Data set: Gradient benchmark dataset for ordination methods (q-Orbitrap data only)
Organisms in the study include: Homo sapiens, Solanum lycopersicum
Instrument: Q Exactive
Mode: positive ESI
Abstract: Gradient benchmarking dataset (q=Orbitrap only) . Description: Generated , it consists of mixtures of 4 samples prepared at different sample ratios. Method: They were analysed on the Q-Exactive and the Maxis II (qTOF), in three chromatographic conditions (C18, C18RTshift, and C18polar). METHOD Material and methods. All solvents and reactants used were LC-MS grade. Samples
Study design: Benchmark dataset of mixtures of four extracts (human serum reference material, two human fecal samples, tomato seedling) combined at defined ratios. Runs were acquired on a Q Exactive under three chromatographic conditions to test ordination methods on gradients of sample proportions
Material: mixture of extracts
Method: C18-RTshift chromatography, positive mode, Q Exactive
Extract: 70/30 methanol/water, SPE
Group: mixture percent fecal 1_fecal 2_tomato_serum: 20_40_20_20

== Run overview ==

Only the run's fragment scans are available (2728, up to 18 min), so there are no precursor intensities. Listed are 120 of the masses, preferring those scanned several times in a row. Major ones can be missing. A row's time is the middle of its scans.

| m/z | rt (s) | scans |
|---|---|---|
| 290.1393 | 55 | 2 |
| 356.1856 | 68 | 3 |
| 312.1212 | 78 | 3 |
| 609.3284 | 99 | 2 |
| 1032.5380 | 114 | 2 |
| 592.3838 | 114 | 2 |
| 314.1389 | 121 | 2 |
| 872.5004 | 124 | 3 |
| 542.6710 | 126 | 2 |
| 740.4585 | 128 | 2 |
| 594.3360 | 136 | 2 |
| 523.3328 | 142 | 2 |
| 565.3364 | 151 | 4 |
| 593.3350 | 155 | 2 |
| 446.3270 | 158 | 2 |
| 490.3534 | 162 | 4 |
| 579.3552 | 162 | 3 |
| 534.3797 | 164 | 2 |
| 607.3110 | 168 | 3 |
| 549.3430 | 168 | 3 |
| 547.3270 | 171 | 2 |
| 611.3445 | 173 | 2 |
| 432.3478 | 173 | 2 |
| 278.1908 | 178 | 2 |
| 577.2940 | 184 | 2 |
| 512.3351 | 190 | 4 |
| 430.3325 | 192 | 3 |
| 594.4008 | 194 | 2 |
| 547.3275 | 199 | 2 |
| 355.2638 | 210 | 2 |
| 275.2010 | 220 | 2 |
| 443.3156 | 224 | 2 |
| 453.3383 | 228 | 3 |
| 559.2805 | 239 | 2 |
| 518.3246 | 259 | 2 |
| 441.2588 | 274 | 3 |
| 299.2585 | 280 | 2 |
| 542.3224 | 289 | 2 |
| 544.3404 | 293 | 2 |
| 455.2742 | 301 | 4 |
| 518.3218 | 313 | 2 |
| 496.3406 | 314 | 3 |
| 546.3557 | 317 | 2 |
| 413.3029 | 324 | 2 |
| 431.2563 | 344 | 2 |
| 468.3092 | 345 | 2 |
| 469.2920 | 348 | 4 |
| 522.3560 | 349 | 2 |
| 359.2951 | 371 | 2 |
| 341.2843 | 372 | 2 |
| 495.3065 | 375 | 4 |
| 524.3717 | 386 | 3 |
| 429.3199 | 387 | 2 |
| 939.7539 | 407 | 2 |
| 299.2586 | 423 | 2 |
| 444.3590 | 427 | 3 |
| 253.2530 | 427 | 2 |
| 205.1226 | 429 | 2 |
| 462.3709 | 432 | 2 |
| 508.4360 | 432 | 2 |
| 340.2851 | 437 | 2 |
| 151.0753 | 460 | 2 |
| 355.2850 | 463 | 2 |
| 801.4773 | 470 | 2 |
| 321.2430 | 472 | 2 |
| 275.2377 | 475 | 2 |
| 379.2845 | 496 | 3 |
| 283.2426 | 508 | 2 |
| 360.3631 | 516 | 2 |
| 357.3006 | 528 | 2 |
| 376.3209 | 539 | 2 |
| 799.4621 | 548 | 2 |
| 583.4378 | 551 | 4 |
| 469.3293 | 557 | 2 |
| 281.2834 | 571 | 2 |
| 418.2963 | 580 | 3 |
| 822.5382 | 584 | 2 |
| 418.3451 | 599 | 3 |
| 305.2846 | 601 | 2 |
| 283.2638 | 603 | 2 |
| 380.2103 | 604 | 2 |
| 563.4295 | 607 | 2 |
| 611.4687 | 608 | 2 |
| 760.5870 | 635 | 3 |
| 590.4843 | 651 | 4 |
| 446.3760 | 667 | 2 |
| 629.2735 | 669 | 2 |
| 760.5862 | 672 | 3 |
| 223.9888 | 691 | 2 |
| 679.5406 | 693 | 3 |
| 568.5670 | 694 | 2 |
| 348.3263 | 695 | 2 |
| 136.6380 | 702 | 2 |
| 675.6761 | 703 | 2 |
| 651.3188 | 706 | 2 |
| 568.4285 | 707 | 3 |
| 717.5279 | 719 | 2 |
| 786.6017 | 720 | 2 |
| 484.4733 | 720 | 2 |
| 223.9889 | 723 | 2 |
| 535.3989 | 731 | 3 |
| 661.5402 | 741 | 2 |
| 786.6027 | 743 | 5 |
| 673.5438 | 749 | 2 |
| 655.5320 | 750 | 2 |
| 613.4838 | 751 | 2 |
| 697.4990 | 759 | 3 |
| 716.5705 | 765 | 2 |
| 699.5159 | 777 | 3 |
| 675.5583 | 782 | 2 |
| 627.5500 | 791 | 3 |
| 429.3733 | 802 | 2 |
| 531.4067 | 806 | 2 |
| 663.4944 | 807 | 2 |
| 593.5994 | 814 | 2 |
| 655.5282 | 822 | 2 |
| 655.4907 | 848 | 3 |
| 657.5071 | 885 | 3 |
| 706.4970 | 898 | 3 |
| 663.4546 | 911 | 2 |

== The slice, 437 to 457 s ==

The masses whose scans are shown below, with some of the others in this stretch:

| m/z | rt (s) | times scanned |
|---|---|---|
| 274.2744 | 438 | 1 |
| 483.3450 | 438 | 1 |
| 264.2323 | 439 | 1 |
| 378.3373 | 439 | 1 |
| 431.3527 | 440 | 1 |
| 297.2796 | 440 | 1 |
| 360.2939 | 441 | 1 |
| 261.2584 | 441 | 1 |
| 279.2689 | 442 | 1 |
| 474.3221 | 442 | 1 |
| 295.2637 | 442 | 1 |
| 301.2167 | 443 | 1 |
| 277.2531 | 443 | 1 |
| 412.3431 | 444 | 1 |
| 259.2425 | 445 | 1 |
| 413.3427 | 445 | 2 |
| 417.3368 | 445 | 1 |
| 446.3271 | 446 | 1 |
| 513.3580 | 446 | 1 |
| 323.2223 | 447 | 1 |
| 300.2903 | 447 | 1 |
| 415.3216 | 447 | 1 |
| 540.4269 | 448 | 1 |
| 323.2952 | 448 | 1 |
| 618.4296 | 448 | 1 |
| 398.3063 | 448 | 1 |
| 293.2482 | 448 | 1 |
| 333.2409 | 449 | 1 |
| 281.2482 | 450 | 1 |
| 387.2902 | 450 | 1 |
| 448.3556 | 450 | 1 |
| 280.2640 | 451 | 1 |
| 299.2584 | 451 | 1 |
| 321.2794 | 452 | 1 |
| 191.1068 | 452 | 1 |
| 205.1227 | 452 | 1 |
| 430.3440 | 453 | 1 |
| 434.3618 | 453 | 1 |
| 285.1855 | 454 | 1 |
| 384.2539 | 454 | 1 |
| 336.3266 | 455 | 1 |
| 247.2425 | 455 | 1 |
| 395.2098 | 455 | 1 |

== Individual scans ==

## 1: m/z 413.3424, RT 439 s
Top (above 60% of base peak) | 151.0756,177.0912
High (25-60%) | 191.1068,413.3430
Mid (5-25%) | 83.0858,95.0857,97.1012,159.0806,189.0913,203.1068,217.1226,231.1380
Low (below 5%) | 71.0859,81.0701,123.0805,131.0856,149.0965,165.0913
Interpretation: Best ion formula, uncertain: C28H45O2+. Confidence 0.83.
Fragment ions: 71.0859 C5H11+; 83.0858 C6H11+; 95.0857 C7H11+; 97.1012 C7H13+; 123.0805 C8H11O+; 151.0756 C9H11O2+; 159.0806 C11H11O+; 177.0912 C11H13O2+; 189.0913 C12H13O2+; 191.1068 C12H15O2+; 203.1068 C13H15O2+; 217.1226 C14H17O2+; 231.1380 C15H19O2+; 413.3430 C28H45O2+ (precursor)

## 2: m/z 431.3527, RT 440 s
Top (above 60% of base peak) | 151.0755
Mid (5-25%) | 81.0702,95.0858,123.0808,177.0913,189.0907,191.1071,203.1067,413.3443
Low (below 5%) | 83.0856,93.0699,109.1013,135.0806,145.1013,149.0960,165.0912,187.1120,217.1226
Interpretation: The ion is C28H47O3+. Confidence 1.00. Class: Prenol lipids.
Fragment ions: 81.0702 C6H9+; 83.0856 C6H11+; 95.0858 C7H11+; 109.1013 C8H13+; 123.0808 C8H11O+; 135.0806 C9H11O+; 149.0960 C10H13O+; 151.0755 C9H11O2+; 177.0913 C11H13O2+; 189.0907 C12H13O2+; 191.1071 C12H15O2+; 203.1067 C13H15O2+; 217.1226 C14H17O2+

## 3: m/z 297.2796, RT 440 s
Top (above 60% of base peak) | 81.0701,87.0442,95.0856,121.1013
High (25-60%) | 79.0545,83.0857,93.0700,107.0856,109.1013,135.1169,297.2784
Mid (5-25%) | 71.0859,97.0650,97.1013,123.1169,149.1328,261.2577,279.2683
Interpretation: C19H37O2+; most likely C19H36O2 as [M+H]+. No structure assigned. Confidence 0.78.
Fragment ions: 71.0859 C5H11+; 79.0545 C6H7+; 81.0701 C6H9+; 83.0857 C6H11+; 87.0442 C4H7O2+; 93.0700 C7H9+; 95.0856 C7H11+; 97.0650 C6H9O+; 97.1013 C7H13+; 107.0856 C8H11+; 109.1013 C8H13+; 123.1169 C9H15+; 149.1328 C11H17+; 261.2577 C19H33+; 279.2683 C19H35O+; 297.2784 C19H37O2+ (precursor)

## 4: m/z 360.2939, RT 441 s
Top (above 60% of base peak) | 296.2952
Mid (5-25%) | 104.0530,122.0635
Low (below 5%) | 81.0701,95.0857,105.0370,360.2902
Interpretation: C20H42NO2S+; most likely C20H41NO2S as [M+H]+. No structure assigned. Confidence 0.97.
Fragment ions: 104.0530 C4H10NS+; 122.0635 C4H12NOS+; 296.2952 C19H38NO+; 360.2902 C20H42NO2S+ (precursor)
Possible structures for C20H41NO2S [M+H]+ (probability): CCCCCCCCCCCCCCCC(=O)NCCCS(C)=O (in silico) 15%; other 85%

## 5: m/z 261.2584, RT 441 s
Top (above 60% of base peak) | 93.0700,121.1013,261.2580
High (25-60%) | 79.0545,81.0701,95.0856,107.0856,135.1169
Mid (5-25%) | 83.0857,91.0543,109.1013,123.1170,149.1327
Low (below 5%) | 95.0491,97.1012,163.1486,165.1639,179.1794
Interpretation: The ion is C19H33+. Confidence 1.00.
Fragment ions: 79.0545 C6H7+; 81.0701 C6H9+; 83.0857 C6H11+; 91.0543 C7H7+; 93.0700 C7H9+; 95.0856 C7H11+; 107.0856 C8H11+; 109.1013 C8H13+; 123.1170 C9H15+; 149.1327 C11H17+; 163.1486 C12H19+; 179.1794 C13H23+; 261.2580 C19H33+ (precursor)

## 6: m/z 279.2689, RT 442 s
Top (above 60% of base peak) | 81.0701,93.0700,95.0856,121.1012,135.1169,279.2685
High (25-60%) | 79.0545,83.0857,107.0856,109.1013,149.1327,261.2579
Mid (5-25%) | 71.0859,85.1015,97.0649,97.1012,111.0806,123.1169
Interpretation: The ion is C19H35O+. Confidence 1.00.
Fragment ions: 71.0859 C5H11+; 79.0545 C6H7+; 81.0701 C6H9+; 83.0857 C6H11+; 85.1015 C6H13+; 93.0700 C7H9+; 95.0856 C7H11+; 97.0649 C6H9O+; 97.1012 C7H13+; 107.0856 C8H11+; 109.1013 C8H13+; 111.0806 C7H11O+; 123.1169 C9H15+; 149.1327 C11H17+; 261.2579 C19H33+; 279.2685 C19H35O+ (precursor)

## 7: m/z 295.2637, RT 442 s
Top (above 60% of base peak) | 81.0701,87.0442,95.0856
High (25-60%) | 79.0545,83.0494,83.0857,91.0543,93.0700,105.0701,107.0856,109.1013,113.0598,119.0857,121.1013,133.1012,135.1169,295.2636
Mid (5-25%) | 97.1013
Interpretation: The ion is C19H35O2+. Confidence 0.99.
Fragment ions: 79.0545 C6H7+; 81.0701 C6H9+; 83.0494 C5H7O+; 83.0857 C6H11+; 87.0442 C4H7O2+; 91.0543 C7H7+; 93.0700 C7H9+; 95.0856 C7H11+; 97.1013 C7H13+; 105.0701 C8H9+; 107.0856 C8H11+; 109.1013 C8H13+; 113.0598 C6H9O2+; 119.0857 C9H11+; 295.2636 C19H35O2+ (precursor)

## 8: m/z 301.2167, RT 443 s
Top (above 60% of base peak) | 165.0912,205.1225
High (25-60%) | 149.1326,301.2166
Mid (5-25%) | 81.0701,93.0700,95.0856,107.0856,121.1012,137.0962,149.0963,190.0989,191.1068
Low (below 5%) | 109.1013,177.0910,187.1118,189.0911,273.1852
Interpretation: The ion is C20H29O2+. Confidence 1.00.
Fragment ions: 81.0701 C6H9+; 93.0700 C7H9+; 95.0856 C7H11+; 107.0856 C8H11+; 137.0962 C9H13O+; 149.0963 C10H13O+; 149.1326 C11H17+; 165.0912 C10H13O2+; 177.0910 C11H13O2+; 187.1118 C13H15O+; 191.1068 C12H15O2+; 205.1225 C13H17O2+; 273.1852 C18H25O2+; 301.2166 C20H29O2+ (precursor)

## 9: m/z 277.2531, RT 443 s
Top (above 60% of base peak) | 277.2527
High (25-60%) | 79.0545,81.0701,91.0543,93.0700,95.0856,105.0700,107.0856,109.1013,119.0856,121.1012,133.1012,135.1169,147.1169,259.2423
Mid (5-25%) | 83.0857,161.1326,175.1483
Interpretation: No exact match. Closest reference: FA 18:2 ([M+H-H2O]+ 263.2369), shifted by +14.0157 (+CH2). Ion formula C19H33O+. Reads as one more CH2 (methylated form or homolog). The scaffold is a hypothesis.
Fragment ions: 79.0545 C6H7+; 81.0701 C6H9+; 83.0857 C6H11+; 91.0543 C7H7+; 93.0700 C7H9+; 95.0856 C7H11+; 105.0700 C8H9+; 107.0856 C8H11+; 109.1013 C8H13+; 119.0856 C9H11+; 147.1169 C11H15+; 161.1326 C12H17+; 175.1483 C13H19+; 259.2423 C19H31+; 277.2527 C19H33O+ (precursor)

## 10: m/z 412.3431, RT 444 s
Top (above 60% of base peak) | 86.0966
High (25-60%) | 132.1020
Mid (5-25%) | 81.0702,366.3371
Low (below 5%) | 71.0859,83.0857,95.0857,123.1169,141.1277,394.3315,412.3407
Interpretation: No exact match. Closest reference: 3-hydroxyhexadecanoyl leucine, CCCCCCCCCCCCCC(O)CC(=O)NC(CC(C)C)C(=O)O ([M+H]+ 386.3265), shifted by +26.0157 (+C2H2). That gives C24H45NO4 ([M+H]+). Suggests C2H2 more (two carbons and a double bond). The link is tentative.
Fragment ions: 71.0859 C5H11+; 81.0702 C6H9+; 83.0857 C6H11+; 86.0966 C5H12N+; 95.0857 C7H11+; 123.1169 C9H15+; 132.1020 C6H14NO2+; 366.3371 C23H44NO2+; 394.3315 C24H44NO3+; 412.3407 C24H46NO4+ (precursor)

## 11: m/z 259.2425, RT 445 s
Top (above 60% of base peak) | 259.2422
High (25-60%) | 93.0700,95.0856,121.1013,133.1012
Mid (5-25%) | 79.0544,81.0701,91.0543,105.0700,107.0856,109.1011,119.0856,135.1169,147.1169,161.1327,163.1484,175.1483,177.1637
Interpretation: The ion is C19H31+. Confidence 1.00.
Fragment ions: 79.0544 C6H7+; 81.0701 C6H9+; 91.0543 C7H7+; 93.0700 C7H9+; 95.0856 C7H11+; 105.0700 C8H9+; 107.0856 C8H11+; 109.1011 C8H13+; 119.0856 C9H11+; 147.1169 C11H15+; 161.1327 C12H17+; 163.1484 C12H19+; 175.1483 C13H19+; 177.1637 C13H21+; 259.2422 C19H31+ (precursor)

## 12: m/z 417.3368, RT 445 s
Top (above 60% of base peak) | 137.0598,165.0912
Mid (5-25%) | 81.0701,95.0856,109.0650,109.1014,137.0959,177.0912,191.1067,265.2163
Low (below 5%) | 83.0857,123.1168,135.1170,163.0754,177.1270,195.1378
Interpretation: The ion is C27H45O3+. Confidence 0.99.
Fragment ions: 81.0701 C6H9+; 95.0856 C7H11+; 109.0650 C7H9O+; 109.1014 C8H13+; 137.0598 C8H9O2+; 137.0959 C9H13O+; 165.0912 C10H13O2+; 177.0912 C11H13O2+; 191.1067 C12H15O2+; 195.1378 C12H19O2+; 265.2163 C17H29O2+

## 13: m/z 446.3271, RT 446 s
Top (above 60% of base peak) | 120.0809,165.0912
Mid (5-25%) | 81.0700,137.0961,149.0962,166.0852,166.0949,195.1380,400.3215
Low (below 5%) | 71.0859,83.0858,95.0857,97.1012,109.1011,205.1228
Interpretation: The ion is C27H44NO4+. Confidence 0.99. Class: Carboxylic acids and derivatives.
Fragment ions: 81.0700 C6H9+; 95.0857 C7H11+; 109.1011 C8H13+; 120.0809 C8H10N+; 137.0961 C9H13O+; 149.0962 C10H13O+; 165.0912 C10H13O2+; 195.1380 C12H19O2+; 400.3215 C26H42NO2+

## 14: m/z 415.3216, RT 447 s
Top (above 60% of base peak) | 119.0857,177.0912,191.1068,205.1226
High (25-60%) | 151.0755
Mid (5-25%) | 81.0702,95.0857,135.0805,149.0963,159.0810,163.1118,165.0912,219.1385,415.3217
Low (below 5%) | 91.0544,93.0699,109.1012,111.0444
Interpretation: The ion is C27H43O3+. Confidence 0.97.
Fragment ions: 81.0702 C6H9+; 91.0544 C7H7+; 95.0857 C7H11+; 109.1012 C8H13+; 119.0857 C9H11+; 135.0805 C9H11O+; 149.0963 C10H13O+; 151.0755 C9H11O2+; 159.0810 C11H11O+; 163.1118 C11H15O+; 165.0912 C10H13O2+; 177.0912 C11H13O2+; 191.1068 C12H15O2+; 205.1226 C13H17O2+; 219.1385 C14H19O2+; 415.3217 C27H43O3+ (precursor)

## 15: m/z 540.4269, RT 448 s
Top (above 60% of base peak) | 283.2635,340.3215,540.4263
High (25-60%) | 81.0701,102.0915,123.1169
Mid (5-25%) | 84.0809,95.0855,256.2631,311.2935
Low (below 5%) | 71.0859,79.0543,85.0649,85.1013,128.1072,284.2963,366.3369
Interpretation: The ion is C31H58NO6+. Confidence 0.99.
Fragment ions: 81.0701 C6H9+; 84.0809 C5H10N+; 95.0855 C7H11+; 102.0915 C5H12NO+; 123.1169 C9H15+; 256.2631 C16H34NO+; 283.2635 C18H35O2+; 340.3215 C21H42NO2+; 366.3369 C23H44NO2+; 540.4263 C31H58NO6+ (precursor)

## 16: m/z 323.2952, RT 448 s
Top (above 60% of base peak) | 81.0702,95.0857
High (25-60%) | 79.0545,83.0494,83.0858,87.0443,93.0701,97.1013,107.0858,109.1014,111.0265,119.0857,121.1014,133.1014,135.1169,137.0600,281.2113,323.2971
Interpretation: The ion is C21H39O2+. Confidence 1.00.
Fragment ions: 79.0545 C6H7+; 81.0702 C6H9+; 83.0494 C5H7O+; 83.0858 C6H11+; 87.0443 C4H7O2+; 93.0701 C7H9+; 95.0857 C7H11+; 97.1013 C7H13+; 107.0858 C8H11+; 109.1014 C8H13+; 119.0857 C9H11+; 323.2971 C21H39O2+ (precursor)

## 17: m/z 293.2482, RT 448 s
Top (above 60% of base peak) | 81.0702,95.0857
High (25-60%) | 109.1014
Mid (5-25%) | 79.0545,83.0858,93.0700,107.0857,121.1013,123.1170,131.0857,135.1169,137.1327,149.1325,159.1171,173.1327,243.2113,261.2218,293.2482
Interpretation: C19H33O2+; most likely C19H32O2 as [M+H]+. No structure assigned. Confidence 0.93. Class: Fatty Acyls.
Fragment ions: 79.0545 C6H7+; 81.0702 C6H9+; 83.0858 C6H11+; 93.0700 C7H9+; 95.0857 C7H11+; 107.0857 C8H11+; 109.1014 C8H13+; 123.1170 C9H15+; 131.0857 C10H11+; 137.1327 C10H17+; 149.1325 C11H17+; 159.1171 C12H15+; 243.2113 C18H27+; 261.2218 C18H29O+; 293.2482 C19H33O2+ (precursor)

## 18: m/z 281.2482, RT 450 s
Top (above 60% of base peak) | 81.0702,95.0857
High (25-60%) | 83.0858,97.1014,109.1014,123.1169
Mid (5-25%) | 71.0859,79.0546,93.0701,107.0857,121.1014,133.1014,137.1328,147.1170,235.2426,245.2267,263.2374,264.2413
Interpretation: The ion is C18H33O2+. Confidence 1.00.
Fragment ions: 71.0859 C5H11+; 79.0546 C6H7+; 81.0702 C6H9+; 83.0858 C6H11+; 93.0701 C7H9+; 95.0857 C7H11+; 97.1014 C7H13+; 107.0857 C8H11+; 109.1014 C8H13+; 123.1169 C9H15+; 137.1328 C10H17+; 147.1170 C11H15+; 235.2426 C17H31+; 245.2267 C18H29+; 263.2374 C18H31O+

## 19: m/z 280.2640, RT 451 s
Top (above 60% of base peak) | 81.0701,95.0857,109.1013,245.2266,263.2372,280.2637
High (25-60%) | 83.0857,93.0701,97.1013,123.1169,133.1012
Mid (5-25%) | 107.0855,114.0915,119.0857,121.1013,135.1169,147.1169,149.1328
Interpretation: The ion is C18H34NO+. Confidence 0.99. Class: Fatty Acyls.
Fragment ions: 81.0701 C6H9+; 83.0857 C6H11+; 93.0701 C7H9+; 95.0857 C7H11+; 97.1013 C7H13+; 107.0855 C8H11+; 109.1013 C8H13+; 114.0915 C6H12NO+; 119.0857 C9H11+; 123.1169 C9H15+; 147.1169 C11H15+; 149.1328 C11H17+; 245.2266 C18H29+; 263.2372 C18H31O+; 280.2637 C18H34NO+ (precursor)

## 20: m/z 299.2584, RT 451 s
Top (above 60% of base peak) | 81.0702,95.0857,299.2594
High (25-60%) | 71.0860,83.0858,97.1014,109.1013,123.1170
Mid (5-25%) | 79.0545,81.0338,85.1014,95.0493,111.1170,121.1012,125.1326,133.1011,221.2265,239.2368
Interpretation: A weak lead: MG 15:0, C18H36O4, [M+H-H2O]+. Confidence 0.55.
Fragment ions: 71.0860 C5H11+; 79.0545 C6H7+; 81.0338 C5H5O+; 81.0702 C6H9+; 83.0858 C6H11+; 85.1014 C6H13+; 95.0493 C6H7O+; 95.0857 C7H11+; 97.1014 C7H13+; 109.1013 C8H13+; 111.1170 C8H15+; 123.1170 C9H15+; 125.1326 C9H17+; 221.2265 C16H29+; 239.2368 C16H31O+; 299.2594 C18H35O3+ (precursor)

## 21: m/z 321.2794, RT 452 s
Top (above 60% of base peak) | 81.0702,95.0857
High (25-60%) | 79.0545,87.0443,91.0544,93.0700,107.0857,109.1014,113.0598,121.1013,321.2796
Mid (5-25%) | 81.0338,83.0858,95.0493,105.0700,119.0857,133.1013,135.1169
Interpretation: The ion is C21H37O2+. Confidence 1.00.
Fragment ions: 79.0545 C6H7+; 81.0338 C5H5O+; 81.0702 C6H9+; 83.0858 C6H11+; 87.0443 C4H7O2+; 91.0544 C7H7+; 93.0700 C7H9+; 95.0493 C6H7O+; 95.0857 C7H11+; 105.0700 C8H9+; 107.0857 C8H11+; 109.1014 C8H13+; 113.0598 C6H9O2+; 119.0857 C9H11+; 321.2796 C21H37O2+ (precursor)

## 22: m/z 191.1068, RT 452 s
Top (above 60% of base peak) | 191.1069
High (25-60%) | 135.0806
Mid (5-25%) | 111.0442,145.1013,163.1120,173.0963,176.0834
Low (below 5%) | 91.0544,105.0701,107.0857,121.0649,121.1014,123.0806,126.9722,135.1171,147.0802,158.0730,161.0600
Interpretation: The ion is C12H15O2+. Confidence 1.00.
Fragment ions: 91.0544 C7H7+; 105.0701 C8H9+; 107.0857 C8H11+; 111.0442 C6H7O2+; 121.0649 C8H9O+; 123.0806 C8H11O+; 135.0806 C9H11O+; 145.1013 C11H13+; 147.0802 C10H11O+; 158.0730 C11H10O+•; 161.0600 C10H9O2+; 163.1120 C11H15O+; 173.0963 C12H13O+; 176.0834 C11H12O2+•; 191.1069 C12H15O2+ (precursor)

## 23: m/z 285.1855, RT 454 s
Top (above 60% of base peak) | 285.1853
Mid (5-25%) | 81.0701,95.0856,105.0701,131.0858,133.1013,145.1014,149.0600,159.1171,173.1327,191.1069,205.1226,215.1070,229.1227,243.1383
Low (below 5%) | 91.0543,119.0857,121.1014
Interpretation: The ion is C19H25O2+. Confidence 0.98.
Fragment ions: 81.0701 C6H9+; 91.0543 C7H7+; 95.0856 C7H11+; 105.0701 C8H9+; 119.0857 C9H11+; 131.0858 C10H11+; 145.1014 C11H13+; 149.0600 C9H9O2+; 159.1171 C12H15+; 173.1327 C13H17+; 191.1069 C12H15O2+; 205.1226 C13H17O2+; 215.1070 C14H15O2+; 229.1227 C15H17O2+; 243.1383 C16H19O2+; 285.1853 C19H25O2+ (precursor)

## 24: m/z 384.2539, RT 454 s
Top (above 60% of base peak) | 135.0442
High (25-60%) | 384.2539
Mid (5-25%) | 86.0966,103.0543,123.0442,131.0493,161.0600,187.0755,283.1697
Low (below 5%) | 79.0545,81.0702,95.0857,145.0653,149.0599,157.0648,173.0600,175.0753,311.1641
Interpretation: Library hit: guineensine; C24H33NO3; [M+H]+; CC(C)CNC(=O)C=CC=CCCCCCCC=Cc1ccc2c(c1)OCO2. The spectrum does not place double bonds or branches.
Fragment ions: 79.0545 C6H7+; 81.0702 C6H9+; 86.0966 C5H12N+; 95.0857 C7H11+; 103.0543 C8H7+; 123.0442 C7H7O2+; 131.0493 C9H7O+; 135.0442 C8H7O2+; 145.0653 C10H9O+; 149.0599 C9H9O2+; 161.0600 C10H9O2+; 173.0600 C11H9O2+; 175.0753 C11H11O2+; 187.0755 C12H11O2+; 283.1697 C19H23O2+; 311.1641 C20H23O3+; 384.2539 C24H34NO3+ (precursor)

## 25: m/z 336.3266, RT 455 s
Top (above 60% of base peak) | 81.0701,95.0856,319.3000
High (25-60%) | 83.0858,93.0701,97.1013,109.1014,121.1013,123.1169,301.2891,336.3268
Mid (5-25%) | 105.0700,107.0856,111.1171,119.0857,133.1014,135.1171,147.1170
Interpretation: C22H42NO+; most likely C22H41NO as [M+H]+. No structure assigned. Confidence 0.95.
Fragment ions: 81.0701 C6H9+; 83.0858 C6H11+; 93.0701 C7H9+; 95.0856 C7H11+; 97.1013 C7H13+; 105.0700 C8H9+; 107.0856 C8H11+; 109.1014 C8H13+; 111.1171 C8H15+; 119.0857 C9H11+; 123.1169 C9H15+; 147.1170 C11H15+; 301.2891 C22H37+; 319.3000 C22H39O+; 336.3268 C22H42NO+ (precursor)

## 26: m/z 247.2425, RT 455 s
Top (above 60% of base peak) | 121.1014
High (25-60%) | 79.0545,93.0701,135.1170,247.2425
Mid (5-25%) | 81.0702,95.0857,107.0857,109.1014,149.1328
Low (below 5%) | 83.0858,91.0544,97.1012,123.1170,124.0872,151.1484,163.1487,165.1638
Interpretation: The ion is C18H31+. Confidence 1.00.
Fragment ions: 79.0545 C6H7+; 81.0702 C6H9+; 93.0701 C7H9+; 95.0857 C7H11+; 107.0857 C8H11+; 109.1014 C8H13+; 149.1328 C11H17+; 247.2425 C18H31+ (precursor)

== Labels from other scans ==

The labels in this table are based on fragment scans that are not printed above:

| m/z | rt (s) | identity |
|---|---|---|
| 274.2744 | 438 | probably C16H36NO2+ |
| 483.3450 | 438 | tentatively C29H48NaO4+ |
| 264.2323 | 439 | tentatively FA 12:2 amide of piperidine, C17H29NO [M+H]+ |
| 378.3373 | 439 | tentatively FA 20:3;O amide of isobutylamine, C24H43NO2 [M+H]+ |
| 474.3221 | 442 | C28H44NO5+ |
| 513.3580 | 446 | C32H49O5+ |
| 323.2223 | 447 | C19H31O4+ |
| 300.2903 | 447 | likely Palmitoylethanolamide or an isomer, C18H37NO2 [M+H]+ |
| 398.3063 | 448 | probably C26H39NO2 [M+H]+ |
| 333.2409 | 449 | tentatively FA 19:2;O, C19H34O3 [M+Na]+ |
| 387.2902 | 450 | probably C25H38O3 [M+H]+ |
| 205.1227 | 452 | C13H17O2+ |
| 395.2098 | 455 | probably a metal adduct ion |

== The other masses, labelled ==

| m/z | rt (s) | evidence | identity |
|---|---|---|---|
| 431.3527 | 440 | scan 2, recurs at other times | C28H47O3+ (perhaps background, or a peak's tail) |
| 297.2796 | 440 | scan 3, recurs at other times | probably C19H36O2 [M+H]+ (perhaps background, or a peak's tail) |
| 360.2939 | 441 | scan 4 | probably C20H41NO2S [M+H]+ |
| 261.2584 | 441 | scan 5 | C19H33+ |
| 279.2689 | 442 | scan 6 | C19H35O+ |
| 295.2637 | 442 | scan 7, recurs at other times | C19H35O2+ (perhaps background, or a peak's tail) |
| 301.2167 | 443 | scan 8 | C20H29O2+ |
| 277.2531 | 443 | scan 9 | C19H33O+ |
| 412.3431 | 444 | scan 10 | probably C24H45NO4 [M+H]+ |
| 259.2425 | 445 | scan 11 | C19H31+ |
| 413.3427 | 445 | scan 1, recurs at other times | tentatively C28H45O2+ (perhaps background, or a peak's tail) |
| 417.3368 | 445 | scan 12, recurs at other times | C27H45O3+ (perhaps background, or a peak's tail) |
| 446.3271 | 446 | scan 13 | C27H44NO4+ |
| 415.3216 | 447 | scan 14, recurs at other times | C27H43O3+ (perhaps background, or a peak's tail) |
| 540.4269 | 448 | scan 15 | C31H58NO6+ |
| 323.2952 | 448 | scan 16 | C21H39O2+ |
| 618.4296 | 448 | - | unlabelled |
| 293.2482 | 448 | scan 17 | probably C19H32O2 [M+H]+ |
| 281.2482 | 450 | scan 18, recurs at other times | C18H33O2+ (perhaps background, or a peak's tail) |
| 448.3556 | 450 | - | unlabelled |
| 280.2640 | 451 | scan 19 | C18H34NO+ |
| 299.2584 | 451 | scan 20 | tentatively MG 15:0, C18H36O4 [M+H-H2O]+ |
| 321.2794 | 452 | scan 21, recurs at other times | C21H37O2+ (perhaps background, or a peak's tail) |
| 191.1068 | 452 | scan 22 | C12H15O2+ |
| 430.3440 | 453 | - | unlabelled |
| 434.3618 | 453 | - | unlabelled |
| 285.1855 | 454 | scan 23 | C19H25O2+ |
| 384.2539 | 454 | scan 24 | putatively guineensine or an isomer, C24H33NO3 [M+H]+ |
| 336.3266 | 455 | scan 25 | probably C22H41NO [M+H]+ |
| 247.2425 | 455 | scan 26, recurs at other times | C18H31+ (perhaps background, or a peak's tail) |